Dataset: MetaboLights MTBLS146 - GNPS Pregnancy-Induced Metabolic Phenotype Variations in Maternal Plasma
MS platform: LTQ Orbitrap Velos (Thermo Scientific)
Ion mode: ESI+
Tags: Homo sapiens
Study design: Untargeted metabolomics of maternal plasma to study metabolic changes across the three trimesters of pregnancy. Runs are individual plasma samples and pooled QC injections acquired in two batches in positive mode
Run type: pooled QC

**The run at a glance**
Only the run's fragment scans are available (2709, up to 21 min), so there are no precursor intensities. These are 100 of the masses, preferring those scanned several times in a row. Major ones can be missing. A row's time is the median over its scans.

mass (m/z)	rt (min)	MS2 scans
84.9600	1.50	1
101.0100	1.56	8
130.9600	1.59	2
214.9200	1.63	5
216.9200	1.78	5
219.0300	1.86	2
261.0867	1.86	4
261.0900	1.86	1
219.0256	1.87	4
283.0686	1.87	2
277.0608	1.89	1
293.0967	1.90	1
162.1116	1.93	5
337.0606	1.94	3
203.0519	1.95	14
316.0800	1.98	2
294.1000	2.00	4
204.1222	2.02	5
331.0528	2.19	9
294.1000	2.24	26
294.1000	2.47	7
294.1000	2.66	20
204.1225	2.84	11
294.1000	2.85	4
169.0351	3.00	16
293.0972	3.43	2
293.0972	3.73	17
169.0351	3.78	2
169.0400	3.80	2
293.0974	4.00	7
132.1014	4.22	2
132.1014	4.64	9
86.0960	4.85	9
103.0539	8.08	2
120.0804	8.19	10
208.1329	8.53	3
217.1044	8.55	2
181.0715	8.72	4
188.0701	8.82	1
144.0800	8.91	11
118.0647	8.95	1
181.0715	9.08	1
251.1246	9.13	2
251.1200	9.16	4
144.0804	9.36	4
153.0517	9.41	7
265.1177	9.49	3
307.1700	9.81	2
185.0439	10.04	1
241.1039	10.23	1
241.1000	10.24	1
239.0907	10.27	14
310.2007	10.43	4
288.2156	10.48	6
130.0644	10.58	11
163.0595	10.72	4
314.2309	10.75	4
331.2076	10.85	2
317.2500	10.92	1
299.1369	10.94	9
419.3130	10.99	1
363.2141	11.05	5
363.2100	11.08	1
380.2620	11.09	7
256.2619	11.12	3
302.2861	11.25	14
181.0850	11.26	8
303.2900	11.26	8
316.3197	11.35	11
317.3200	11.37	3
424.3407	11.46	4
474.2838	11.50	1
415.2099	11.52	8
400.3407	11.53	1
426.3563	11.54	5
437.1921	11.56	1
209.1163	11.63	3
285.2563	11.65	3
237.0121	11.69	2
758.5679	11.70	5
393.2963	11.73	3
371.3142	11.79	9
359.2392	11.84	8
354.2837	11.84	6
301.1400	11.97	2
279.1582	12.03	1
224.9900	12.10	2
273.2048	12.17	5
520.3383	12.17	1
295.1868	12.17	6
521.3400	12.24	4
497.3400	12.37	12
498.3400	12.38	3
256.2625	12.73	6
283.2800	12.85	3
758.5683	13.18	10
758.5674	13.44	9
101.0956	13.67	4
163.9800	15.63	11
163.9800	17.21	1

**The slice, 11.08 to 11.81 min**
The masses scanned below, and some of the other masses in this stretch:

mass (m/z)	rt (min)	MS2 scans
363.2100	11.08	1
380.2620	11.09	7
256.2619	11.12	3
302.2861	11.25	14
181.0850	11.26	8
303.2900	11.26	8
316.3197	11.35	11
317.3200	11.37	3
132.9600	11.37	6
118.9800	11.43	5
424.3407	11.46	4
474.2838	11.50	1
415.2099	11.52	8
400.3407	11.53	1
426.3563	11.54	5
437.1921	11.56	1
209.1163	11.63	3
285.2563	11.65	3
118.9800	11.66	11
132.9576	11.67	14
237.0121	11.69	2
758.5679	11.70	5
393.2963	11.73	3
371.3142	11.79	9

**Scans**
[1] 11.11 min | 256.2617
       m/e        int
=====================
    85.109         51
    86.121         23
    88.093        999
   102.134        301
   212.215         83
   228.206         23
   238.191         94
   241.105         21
Best ion formula, uncertain: C16H34NO+. This scan alone may not settle the call.

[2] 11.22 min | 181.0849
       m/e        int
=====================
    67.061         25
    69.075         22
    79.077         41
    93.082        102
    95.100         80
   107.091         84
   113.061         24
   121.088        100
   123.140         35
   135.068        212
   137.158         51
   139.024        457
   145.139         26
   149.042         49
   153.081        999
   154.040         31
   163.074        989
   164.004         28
Best ion formula, uncertain: C10H13O3+. This scan alone may not settle the call. Some main peaks are unassigned, so the spectrum may be mixed.

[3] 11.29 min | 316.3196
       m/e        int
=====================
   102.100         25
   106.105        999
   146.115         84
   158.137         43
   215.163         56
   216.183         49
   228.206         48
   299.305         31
Best ion formula, uncertain: C19H42NO2+. This scan alone may not settle the call. Some main peaks are unassigned, so the spectrum may be mixed.

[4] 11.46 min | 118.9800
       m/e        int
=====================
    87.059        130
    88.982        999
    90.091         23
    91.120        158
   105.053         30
Likely inorganic or metal-containing ion. This scan alone may not settle the call.

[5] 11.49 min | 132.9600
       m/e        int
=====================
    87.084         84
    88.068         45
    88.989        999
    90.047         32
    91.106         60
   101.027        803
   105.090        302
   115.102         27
Likely inorganic or metal-containing ion. This scan alone may not settle the call.

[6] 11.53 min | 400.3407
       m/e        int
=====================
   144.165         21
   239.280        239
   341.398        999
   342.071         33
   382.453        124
Best ion formula, uncertain: C23H46NO4+. This scan alone may not settle the call. Some main peaks are unassigned, so the spectrum may be mixed.

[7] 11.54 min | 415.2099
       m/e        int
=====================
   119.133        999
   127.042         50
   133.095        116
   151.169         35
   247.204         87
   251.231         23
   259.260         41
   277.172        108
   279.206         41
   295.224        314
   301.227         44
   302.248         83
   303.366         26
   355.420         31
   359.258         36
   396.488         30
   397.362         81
Best ion formula, uncertain: C24H31O6+. This scan alone may not settle the call. Some main peaks are unassigned, so the spectrum may be mixed.

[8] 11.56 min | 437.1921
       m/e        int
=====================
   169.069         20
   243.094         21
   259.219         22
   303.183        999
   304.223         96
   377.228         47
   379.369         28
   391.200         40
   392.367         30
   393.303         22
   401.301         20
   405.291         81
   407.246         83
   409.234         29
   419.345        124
Best ion formula, uncertain: C24H30NaO6+. Another ion of the same compound would help confirm this.

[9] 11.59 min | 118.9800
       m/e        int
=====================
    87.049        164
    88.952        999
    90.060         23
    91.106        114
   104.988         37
Likely inorganic or metal-containing ion. This scan alone may not settle the call.

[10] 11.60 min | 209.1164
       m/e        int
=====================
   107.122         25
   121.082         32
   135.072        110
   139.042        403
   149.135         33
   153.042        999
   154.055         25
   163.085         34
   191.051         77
Ion formula C12H17O3+; adduct and structure open. This scan alone may not settle the call. Some main peaks are unassigned, so the spectrum may be mixed.

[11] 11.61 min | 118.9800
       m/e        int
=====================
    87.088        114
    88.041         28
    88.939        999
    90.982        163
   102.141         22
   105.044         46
Likely inorganic or metal-containing ion. This scan alone may not settle the call.

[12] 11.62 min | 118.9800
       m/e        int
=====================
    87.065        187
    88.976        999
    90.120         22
Likely inorganic or metal-containing ion. This scan alone may not settle the call.

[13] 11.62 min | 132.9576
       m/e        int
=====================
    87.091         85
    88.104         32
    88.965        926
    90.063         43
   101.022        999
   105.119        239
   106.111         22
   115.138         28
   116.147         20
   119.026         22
Likely inorganic or metal-containing ion. This scan alone may not settle the call.

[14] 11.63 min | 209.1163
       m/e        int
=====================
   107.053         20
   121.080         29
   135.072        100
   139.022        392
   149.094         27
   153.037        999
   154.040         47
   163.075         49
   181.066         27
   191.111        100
Ion formula C12H17O3+; adduct and structure open. This scan alone may not settle the call. Some main peaks are unassigned, so the spectrum may be mixed.

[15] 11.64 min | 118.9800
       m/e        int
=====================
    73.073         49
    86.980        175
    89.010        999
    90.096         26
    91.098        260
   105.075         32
Likely inorganic or metal-containing ion. This scan alone may not settle the call.

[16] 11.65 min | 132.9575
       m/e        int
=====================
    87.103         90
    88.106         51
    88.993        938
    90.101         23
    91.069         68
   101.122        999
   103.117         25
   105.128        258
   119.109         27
Likely inorganic or metal-containing ion. This scan alone may not settle the call.

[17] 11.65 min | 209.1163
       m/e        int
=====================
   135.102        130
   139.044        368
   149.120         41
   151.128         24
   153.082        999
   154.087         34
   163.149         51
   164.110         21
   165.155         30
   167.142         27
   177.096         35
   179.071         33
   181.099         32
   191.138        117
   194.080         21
Ion formula C12H17O3+; adduct and structure open. This scan alone may not settle the call. Some main peaks are unassigned, so the spectrum may be mixed.

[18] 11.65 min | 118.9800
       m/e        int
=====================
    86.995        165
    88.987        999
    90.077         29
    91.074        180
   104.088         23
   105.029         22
Likely inorganic or metal-containing ion. This scan alone may not settle the call.

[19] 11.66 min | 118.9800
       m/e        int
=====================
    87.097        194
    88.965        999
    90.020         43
Likely inorganic or metal-containing ion. This scan alone may not settle the call.

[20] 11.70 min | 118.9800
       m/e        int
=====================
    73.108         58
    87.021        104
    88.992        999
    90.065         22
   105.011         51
Likely inorganic or metal-containing ion. This scan alone may not settle the call.

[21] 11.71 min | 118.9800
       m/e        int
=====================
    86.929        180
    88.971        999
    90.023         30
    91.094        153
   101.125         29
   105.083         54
Likely inorganic or metal-containing ion.

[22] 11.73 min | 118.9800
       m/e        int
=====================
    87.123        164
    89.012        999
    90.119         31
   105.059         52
Likely inorganic or metal-containing ion. This scan alone may not settle the call.

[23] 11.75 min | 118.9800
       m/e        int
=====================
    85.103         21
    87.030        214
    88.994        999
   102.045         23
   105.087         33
Likely inorganic or metal-containing ion. This scan alone may not settle the call.

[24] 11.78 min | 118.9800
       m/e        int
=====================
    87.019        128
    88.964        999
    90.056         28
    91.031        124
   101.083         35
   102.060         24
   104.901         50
Likely inorganic or metal-containing ion. This scan alone may not settle the call.

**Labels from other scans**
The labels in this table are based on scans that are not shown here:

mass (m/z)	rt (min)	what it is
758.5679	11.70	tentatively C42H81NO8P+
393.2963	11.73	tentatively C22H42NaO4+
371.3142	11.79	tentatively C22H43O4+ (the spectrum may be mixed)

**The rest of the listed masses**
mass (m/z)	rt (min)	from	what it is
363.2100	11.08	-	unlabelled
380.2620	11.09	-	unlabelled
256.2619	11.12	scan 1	tentatively C16H34NO+
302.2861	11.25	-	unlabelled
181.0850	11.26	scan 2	tentatively C10H13O3+ (the spectrum may be mixed)
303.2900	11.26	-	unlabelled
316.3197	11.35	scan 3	tentatively C19H42NO2+ (the spectrum may be mixed)
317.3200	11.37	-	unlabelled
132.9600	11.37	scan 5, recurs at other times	probably an inorganic or metal-containing ion (perhaps background, or a peak's tail)
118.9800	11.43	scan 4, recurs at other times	probably an inorganic or metal-containing ion (perhaps background, or a peak's tail)
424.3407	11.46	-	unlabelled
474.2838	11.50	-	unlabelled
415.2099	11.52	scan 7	tentatively C24H31O6+ (the spectrum may be mixed)
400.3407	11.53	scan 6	tentatively C23H46NO4+ (the spectrum may be mixed)
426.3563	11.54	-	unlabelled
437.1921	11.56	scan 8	tentatively C24H30NaO6+
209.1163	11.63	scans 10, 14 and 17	probably C12H17O3+ (the spectrum may be mixed)
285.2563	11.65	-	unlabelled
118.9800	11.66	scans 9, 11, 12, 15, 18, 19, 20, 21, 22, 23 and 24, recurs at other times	probably an inorganic or metal-containing ion (perhaps background, or a peak's tail)
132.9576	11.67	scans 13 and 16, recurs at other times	probably an inorganic or metal-containing ion (perhaps background, or a peak's tail)
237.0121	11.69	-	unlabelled